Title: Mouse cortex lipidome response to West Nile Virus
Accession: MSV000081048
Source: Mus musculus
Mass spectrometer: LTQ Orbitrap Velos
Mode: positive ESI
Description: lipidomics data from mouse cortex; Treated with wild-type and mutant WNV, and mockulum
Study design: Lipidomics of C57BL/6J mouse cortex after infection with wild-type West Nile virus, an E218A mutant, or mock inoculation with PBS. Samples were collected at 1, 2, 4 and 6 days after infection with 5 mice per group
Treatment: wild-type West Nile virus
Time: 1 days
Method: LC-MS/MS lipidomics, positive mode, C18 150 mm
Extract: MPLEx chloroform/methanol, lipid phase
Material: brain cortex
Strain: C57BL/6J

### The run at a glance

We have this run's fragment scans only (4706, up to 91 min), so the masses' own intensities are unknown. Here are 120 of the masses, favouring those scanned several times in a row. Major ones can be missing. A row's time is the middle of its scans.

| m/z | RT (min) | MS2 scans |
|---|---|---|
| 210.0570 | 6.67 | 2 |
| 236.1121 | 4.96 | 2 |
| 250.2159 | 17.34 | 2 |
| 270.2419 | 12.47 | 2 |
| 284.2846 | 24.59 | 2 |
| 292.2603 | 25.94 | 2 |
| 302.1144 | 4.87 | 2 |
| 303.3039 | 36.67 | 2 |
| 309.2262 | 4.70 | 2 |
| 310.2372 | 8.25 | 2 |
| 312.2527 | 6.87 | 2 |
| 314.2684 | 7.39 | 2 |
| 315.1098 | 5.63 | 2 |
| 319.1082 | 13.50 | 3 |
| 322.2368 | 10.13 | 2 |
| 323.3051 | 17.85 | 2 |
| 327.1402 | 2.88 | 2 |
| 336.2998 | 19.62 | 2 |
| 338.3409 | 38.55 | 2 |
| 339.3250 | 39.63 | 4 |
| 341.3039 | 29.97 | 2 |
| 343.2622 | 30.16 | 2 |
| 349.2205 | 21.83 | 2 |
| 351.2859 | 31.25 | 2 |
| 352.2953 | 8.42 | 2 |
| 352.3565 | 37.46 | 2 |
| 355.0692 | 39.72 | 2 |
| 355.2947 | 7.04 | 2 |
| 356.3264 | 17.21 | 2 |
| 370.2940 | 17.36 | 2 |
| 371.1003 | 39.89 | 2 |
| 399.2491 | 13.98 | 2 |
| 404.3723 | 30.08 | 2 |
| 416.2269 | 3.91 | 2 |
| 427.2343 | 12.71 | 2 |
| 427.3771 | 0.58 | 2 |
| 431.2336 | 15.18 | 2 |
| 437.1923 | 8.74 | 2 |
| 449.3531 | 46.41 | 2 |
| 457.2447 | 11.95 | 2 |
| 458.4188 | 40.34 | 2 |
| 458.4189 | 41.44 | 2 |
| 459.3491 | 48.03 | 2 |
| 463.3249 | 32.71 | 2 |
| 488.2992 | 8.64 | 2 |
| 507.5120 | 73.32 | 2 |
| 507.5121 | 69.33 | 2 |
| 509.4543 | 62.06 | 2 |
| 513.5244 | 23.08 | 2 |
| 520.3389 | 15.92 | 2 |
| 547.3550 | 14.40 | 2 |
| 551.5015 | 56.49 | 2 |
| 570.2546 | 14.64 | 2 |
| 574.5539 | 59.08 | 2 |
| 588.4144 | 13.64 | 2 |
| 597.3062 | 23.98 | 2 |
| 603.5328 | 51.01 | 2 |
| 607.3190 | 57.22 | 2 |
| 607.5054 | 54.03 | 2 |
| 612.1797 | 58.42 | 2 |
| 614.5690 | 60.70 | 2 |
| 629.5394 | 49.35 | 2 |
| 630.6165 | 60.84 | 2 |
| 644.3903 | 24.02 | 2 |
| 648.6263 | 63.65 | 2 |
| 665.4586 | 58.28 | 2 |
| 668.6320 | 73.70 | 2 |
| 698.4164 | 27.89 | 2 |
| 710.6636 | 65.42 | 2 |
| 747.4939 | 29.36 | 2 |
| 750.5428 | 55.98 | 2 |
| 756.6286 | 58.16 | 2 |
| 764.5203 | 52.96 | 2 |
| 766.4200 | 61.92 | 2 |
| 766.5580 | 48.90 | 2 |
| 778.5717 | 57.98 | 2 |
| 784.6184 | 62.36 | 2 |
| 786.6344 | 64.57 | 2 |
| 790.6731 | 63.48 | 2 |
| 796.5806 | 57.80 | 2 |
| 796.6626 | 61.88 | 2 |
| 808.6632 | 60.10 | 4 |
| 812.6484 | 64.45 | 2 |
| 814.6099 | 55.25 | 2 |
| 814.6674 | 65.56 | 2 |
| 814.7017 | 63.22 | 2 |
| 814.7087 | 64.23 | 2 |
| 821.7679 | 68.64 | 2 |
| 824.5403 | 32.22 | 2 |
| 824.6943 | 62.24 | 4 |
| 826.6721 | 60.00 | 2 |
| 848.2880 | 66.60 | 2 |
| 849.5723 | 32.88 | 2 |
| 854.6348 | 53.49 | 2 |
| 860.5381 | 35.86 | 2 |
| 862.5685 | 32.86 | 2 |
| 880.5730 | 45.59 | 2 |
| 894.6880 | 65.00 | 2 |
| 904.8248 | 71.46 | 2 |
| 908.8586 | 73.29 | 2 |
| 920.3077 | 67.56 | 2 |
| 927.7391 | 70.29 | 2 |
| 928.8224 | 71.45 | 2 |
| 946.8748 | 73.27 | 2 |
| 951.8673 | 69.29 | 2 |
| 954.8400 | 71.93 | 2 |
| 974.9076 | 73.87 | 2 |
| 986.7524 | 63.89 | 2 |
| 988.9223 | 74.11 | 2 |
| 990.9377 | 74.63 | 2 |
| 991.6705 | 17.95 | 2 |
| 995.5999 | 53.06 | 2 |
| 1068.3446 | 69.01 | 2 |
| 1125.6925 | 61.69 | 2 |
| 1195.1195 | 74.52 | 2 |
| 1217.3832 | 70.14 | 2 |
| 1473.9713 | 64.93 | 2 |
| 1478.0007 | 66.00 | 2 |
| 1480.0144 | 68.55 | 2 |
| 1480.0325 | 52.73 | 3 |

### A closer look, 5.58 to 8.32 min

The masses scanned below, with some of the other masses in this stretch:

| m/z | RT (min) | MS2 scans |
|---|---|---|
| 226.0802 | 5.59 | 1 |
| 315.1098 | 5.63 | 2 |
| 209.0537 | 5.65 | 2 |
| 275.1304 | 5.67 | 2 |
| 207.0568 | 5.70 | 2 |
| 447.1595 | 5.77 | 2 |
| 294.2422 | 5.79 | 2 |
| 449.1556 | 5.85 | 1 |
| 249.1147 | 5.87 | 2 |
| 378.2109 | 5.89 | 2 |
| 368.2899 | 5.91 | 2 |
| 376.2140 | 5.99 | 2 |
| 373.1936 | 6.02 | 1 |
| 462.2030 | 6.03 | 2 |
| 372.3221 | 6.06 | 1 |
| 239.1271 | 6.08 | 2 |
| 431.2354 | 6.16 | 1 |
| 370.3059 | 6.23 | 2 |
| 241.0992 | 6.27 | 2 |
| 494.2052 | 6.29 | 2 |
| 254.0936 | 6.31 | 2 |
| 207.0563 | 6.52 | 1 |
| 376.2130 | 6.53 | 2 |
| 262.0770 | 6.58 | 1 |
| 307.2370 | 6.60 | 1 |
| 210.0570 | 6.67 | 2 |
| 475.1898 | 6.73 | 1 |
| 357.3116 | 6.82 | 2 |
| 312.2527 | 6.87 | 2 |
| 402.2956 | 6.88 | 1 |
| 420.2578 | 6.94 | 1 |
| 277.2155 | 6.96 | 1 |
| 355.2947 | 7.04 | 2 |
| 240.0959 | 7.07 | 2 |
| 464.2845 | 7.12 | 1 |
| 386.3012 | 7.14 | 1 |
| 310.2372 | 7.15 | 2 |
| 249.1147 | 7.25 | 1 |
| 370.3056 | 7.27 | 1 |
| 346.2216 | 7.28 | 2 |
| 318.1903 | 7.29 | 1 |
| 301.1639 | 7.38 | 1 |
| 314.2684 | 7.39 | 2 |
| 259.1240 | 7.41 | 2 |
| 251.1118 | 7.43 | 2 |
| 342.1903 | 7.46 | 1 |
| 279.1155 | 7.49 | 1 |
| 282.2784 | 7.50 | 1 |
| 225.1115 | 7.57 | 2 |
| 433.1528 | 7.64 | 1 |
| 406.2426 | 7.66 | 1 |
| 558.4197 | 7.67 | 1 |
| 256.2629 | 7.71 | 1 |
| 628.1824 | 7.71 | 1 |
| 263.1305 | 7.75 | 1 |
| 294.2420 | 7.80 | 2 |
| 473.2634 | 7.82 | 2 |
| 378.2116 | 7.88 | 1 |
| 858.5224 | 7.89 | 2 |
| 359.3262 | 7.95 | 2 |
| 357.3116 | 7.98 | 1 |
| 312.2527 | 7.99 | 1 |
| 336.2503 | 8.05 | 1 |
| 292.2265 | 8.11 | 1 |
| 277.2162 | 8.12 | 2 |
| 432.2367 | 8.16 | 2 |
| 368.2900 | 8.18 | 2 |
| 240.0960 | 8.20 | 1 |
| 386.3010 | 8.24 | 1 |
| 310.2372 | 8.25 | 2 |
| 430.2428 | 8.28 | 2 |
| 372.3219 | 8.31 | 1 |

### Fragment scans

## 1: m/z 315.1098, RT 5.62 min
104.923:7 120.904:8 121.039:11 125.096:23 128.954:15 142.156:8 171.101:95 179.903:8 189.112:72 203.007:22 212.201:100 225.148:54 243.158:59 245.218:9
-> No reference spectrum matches. No confident formula. By mass alone: 171.101 C9H15O3+, 125.096 C8H13O+.

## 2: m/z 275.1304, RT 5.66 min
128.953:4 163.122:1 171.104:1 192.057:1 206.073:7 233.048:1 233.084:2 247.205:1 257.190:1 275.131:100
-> Ion formula probably C16H20ClN2+. Another ion of the same compound would help confirm this. (p = 0.64).
Assigned peaks:
- 163.122: C10H15N2+
- 171.104: C12H13N+•
- 192.057: C11H11ClN+ (C5H9N lost)
- 206.073: C12H13ClN+ (C4H7N lost)
- 233.084: C13H14ClN2+ (C3H6 lost)
- 275.131: C16H20ClN2+ precursor

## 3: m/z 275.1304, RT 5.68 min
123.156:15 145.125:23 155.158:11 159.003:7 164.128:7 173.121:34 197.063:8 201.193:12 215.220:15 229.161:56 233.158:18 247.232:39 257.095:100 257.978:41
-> Ion formula probably C16H20ClN2+. Another ion of the same compound would help confirm this.

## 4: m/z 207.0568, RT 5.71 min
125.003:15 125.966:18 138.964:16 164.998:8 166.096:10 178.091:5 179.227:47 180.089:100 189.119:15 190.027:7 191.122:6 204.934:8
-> The ion is C12H12ClO+. A better scan would help confirm this. Some main peaks are unassigned, so the spectrum may be mixed.

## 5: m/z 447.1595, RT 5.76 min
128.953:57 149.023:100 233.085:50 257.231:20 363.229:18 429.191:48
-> Tentatively Norketamine, NC1(c2ccccc2Cl)CCCCC1=O (C12H14ClNO, [2M+H]+). Another ion of the same compound would help confirm this. (p = 0.68).
Assigned peaks:
- 233.085: C13H14ClN2+

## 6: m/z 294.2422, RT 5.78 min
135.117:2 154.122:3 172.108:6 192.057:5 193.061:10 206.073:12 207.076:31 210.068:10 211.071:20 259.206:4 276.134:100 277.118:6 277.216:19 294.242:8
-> The ion is C18H32NO2+. A better scan would help confirm this. Some main peaks are unassigned, so the spectrum may be mixed.

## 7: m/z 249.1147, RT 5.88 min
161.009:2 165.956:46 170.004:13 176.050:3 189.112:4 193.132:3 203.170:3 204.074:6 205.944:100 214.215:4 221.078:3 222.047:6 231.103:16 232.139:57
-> The ion is C14H18ClN2+. A better scan would help confirm this. Some main peaks are unassigned, so the spectrum may be mixed.

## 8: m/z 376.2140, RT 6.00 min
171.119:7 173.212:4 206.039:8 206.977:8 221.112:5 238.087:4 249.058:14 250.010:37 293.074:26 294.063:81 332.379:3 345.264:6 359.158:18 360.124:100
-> Ion formula probably C21H31ClN3O+. A better scan would help confirm this. Some main peaks are unassigned, so the spectrum may be mixed.

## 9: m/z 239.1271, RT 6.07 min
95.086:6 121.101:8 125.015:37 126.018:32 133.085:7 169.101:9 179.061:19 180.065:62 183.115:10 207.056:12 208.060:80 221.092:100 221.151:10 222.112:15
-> Ion formula probably C13H19O4+. This spectrum alone may not be enough to confirm it. Some main peaks are unassigned, so the spectrum may be mixed.

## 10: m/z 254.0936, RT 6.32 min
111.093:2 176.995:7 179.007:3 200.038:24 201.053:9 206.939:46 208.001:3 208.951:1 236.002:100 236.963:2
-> The ion is C13H17ClNO2+. A better scan would help confirm this. Some main peaks are unassigned, so the spectrum may be mixed.

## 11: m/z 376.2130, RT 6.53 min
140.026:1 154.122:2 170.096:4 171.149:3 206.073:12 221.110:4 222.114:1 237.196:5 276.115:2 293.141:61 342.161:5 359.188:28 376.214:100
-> Likely formula C21H30ClN3O ([M+H]+, ion C21H31ClN3O+). (p = 0.78).
Assigned peaks:
- 170.096: C12H12N+
- 171.149: C9H19N2O+
- 206.073: C12H13ClN+
- 237.196: C14H25N2O+
- 293.141: C16H22ClN2O+ (C5H9N lost)
- 359.188: C21H28ClN2O+ (NH3 lost)
- 376.214: C21H31ClN3O+ precursor

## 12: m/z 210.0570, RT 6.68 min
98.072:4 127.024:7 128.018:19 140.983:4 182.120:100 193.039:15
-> Probably not a sample metabolite as such: iron adduct ion, FeC9H16NO+. A better scan would help confirm this. (p = 0.90)

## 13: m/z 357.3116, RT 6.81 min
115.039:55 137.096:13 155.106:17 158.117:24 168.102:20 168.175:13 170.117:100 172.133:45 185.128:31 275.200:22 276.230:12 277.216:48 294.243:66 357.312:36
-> Ion formula probably C20H41N2O3+. (p = 0.72).
Assigned peaks:
- 115.039: C5H7O3+
- 137.096: C9H13O+
- 155.106: C9H15O2+
- 158.117: C8H16NO2+
- 168.102: C9H14NO2+
- 168.175: C11H22N+
- 170.117: C9H16NO2+
- 172.133: C9H18NO2+
- 185.128: C9H17N2O2+
- 294.243: C18H32NO2+
- 357.312: C20H41N2O3+ precursor

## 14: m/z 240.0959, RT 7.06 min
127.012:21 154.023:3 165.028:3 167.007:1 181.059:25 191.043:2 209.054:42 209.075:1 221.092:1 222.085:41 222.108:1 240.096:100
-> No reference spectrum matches. No confident formula. Mass differences fit H2O to 222.085, CH5N to 209.054.

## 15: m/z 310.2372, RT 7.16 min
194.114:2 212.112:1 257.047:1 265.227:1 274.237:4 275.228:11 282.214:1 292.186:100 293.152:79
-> The ion is C18H32NO3+. A better scan would help confirm this. Some main peaks are unassigned, so the spectrum may be mixed.

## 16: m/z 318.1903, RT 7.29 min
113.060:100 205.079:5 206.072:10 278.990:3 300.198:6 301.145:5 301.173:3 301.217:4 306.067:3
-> Ion formula probably C15H28NO6+. A better scan would help confirm this. (p = 0.84).
Assigned peaks:
- 113.060: C6H9O2+

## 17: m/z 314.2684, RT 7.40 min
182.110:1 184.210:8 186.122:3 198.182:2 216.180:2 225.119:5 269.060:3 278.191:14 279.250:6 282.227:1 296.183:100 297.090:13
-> The ion is C18H36NO3+. A better scan would help confirm this. Some main peaks are unassigned, so the spectrum may be mixed.

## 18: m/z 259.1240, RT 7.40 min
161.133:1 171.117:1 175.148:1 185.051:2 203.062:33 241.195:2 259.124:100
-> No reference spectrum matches. Formula candidates: C17H20Cl+, score 0.79. Mass differences fit C4H8 to 203.062.

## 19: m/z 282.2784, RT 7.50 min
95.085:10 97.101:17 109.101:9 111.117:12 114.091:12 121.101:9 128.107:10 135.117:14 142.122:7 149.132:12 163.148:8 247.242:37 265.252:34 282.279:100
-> A weak lead: FA 18:1 amide, C18H35NO, [M+H]+. (p = 0.50).
Assigned peaks:
- 95.085: C7H11+
- 97.101: C7H13+
- 109.101: C8H13+
- 111.117: C8H15+
- 114.091: C6H12NO+
- 121.101: C9H13+
- 128.107: C7H14NO+
- 135.117: C10H15+
- 142.122: C8H16NO+
- 149.132: C11H17+
- 247.242: C18H31+ (H2O + NH3 lost)
- 265.252: C18H33O+ (NH3 lost)
- 282.279: C18H36NO+ precursor

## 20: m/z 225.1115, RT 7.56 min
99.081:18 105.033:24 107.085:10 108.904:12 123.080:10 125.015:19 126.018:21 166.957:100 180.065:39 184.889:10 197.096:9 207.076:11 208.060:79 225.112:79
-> Ion formula probably C12H17O4+. This spectrum alone may not be enough to confirm it.

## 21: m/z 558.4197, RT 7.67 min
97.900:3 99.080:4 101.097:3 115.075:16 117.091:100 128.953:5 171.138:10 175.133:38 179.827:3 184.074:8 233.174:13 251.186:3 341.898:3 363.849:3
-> Tentatively PPG (9), CC(O)COC(C)COC(C)COC(C)COC(C)COC(C)COC(C)COC(C)COC(C)CO (C27H56O10, [M+NH4]+). (p = 0.65). Likely class: Organooxygen compounds.
Assigned peaks:
- 115.075: C6H11O2+
- 117.091: C6H13O2+
- 171.138: C10H19O2+
- 175.133: C9H19O3+
- 233.174: C12H25O4+
Chance of each structure for C27H56O10 [M+NH4]+:
- 65% PPG (9), CC(O)COC(C)COC(C)COC(C)COC(C)COC(C)COC(C)COC(C)COC(C)CO
- 35% something else

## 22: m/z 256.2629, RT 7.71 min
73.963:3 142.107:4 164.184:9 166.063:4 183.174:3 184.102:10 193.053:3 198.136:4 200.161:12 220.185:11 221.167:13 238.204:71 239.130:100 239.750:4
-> Ion formula probably C16H34NO+. A better scan would help confirm this. Some main peaks are unassigned, so the spectrum may be mixed.

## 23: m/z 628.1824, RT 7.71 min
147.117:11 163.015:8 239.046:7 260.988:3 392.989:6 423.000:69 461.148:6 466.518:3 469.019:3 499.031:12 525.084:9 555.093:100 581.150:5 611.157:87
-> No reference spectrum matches. Formula candidates: C25H35NNaO16+, score 0.28; C20H39NO19P+, score 0.20. Mass differences fit NH3 to 611.157. By mass alone: 147.117 C11H15+.

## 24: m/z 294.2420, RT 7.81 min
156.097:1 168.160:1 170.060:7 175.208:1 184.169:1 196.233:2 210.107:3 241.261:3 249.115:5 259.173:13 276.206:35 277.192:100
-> Ion formula probably C18H32NO2+. A better scan would help confirm this. Some main peaks are unassigned, so the spectrum may be mixed.

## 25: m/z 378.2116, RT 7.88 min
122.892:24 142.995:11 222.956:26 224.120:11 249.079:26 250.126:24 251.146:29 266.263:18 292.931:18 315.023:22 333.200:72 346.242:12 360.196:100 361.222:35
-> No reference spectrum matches. No confident formula.

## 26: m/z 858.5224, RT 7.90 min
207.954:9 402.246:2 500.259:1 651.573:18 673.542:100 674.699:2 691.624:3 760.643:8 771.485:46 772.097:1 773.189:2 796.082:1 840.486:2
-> Likely formula C46H78NO10P ([M+Na]+, ion C46H78NNaO10P+). A better scan would help confirm this. (p = 0.91).
Assigned peaks:
- 651.573: C44H75O3+

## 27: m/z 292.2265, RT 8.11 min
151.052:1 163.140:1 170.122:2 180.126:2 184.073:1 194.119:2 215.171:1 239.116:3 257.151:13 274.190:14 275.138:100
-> Ion formula probably C18H30NO2+. A better scan would help confirm this. Some main peaks are unassigned, so the spectrum may be mixed.

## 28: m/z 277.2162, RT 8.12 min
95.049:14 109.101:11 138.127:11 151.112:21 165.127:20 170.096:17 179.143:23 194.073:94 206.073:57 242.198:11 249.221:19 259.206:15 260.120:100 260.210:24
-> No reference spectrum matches. No confident formula. Mass differences fit H2O to 259.206, CO to 249.221. By mass alone: 165.127 C11H17O+, 151.112 C10H15O+, 109.101 C8H13+, 95.049 C6H7O+.

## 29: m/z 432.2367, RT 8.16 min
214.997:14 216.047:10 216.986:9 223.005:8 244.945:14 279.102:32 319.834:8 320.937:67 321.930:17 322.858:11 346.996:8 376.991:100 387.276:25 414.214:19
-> Ion formula probably C24H34NO6+. A better scan would help confirm this. Some main peaks are unassigned, so the spectrum may be mixed.

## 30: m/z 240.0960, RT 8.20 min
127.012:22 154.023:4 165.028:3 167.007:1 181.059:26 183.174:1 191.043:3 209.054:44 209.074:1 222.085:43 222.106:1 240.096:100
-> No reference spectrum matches. No confident formula. Mass differences fit H2O to 222.085, CH5N to 209.054.

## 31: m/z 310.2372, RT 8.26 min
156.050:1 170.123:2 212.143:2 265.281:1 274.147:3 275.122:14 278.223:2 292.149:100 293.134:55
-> The ion is C18H32NO3+. A better scan would help confirm this. Some main peaks are unassigned, so the spectrum may be mixed.

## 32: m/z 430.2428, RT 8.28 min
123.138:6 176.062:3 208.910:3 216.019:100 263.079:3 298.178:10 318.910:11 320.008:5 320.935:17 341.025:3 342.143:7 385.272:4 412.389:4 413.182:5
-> The ion is C21H36NO8+. A better scan would help confirm this.

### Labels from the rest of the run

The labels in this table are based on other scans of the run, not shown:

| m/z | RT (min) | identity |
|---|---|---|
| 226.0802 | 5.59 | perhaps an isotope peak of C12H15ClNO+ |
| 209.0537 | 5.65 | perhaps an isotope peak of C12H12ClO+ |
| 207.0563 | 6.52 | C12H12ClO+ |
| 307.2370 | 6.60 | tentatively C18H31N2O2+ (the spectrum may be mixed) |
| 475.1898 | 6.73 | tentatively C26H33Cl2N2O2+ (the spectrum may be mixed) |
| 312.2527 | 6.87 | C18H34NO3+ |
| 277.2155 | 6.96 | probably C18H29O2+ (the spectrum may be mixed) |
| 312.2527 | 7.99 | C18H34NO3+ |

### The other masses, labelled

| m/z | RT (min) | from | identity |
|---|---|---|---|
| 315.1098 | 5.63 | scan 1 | unassigned |
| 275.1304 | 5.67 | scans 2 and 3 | tentatively C16H20ClN2+ |
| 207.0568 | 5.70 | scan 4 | probably C12H12ClO+ (the spectrum may be mixed) |
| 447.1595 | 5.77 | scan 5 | tentatively Norketamine, C12H14ClNO [2M+H]+ |
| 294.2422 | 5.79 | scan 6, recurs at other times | probably C18H32NO2+ (the spectrum may be mixed) (perhaps background, or a peak's tail) |
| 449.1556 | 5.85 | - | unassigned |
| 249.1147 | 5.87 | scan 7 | probably C14H18ClN2+ (the spectrum may be mixed) |
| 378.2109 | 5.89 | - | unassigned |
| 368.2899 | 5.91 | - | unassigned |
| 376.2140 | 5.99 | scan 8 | tentatively C21H31ClN3O+ (the spectrum may be mixed) |
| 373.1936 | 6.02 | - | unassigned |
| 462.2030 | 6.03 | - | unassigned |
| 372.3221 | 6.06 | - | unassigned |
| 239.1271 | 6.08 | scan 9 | tentatively C13H19O4+ (the spectrum may be mixed) |
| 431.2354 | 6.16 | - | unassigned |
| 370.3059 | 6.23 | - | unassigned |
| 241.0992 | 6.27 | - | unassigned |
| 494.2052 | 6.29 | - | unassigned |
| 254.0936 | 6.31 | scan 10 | probably C13H17ClNO2+ (the spectrum may be mixed) |
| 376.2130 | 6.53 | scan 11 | probably C21H30ClN3O [M+H]+ |
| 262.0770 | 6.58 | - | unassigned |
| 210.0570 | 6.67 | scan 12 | probably an iron adduct ion |
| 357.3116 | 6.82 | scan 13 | tentatively C20H41N2O3+ |
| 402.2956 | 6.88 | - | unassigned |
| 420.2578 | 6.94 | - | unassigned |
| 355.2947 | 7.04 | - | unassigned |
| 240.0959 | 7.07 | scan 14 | unassigned |
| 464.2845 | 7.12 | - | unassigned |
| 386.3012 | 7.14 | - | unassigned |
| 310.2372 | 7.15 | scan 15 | probably C18H32NO3+ (the spectrum may be mixed) |
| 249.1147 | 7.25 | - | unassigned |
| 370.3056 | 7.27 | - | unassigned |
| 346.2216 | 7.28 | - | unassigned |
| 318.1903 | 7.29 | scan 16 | tentatively C15H28NO6+ |
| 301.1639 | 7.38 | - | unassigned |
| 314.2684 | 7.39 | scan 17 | probably C18H36NO3+ (the spectrum may be mixed) |
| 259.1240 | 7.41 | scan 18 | unassigned |
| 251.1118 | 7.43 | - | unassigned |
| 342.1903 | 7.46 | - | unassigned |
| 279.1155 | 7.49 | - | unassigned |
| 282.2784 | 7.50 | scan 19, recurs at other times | tentatively FA 18:1 amide, C18H35NO [M+H]+, usually a lab contaminant (perhaps background, or a peak's tail) |
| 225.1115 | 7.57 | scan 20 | tentatively C12H17O4+ |
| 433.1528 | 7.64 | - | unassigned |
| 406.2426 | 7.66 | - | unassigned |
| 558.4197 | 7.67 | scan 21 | tentatively PPG (9), C27H56O10 [M+NH4]+, usually a lab contaminant |
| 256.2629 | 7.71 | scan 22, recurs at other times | tentatively C16H34NO+ (the spectrum may be mixed) (perhaps background, or a peak's tail) |
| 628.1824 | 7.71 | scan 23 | unassigned |
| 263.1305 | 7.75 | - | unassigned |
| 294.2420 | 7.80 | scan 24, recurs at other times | tentatively C18H32NO2+ (the spectrum may be mixed) (perhaps background, or a peak's tail) |
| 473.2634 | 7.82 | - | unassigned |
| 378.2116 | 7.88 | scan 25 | unassigned |
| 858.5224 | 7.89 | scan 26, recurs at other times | probably C46H78NO10P [M+Na]+ (perhaps background, or a peak's tail) |
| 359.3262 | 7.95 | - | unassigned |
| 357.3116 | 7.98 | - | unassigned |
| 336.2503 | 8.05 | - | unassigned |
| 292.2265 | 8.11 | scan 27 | tentatively C18H30NO2+ (the spectrum may be mixed) |
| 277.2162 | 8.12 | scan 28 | unassigned |
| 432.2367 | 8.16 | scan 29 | tentatively C24H34NO6+ (the spectrum may be mixed) |
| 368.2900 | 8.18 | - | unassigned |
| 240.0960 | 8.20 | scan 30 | unassigned |
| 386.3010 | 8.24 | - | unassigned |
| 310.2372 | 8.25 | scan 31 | probably C18H32NO3+ (the spectrum may be mixed) |
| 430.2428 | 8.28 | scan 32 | probably C21H36NO8+ |
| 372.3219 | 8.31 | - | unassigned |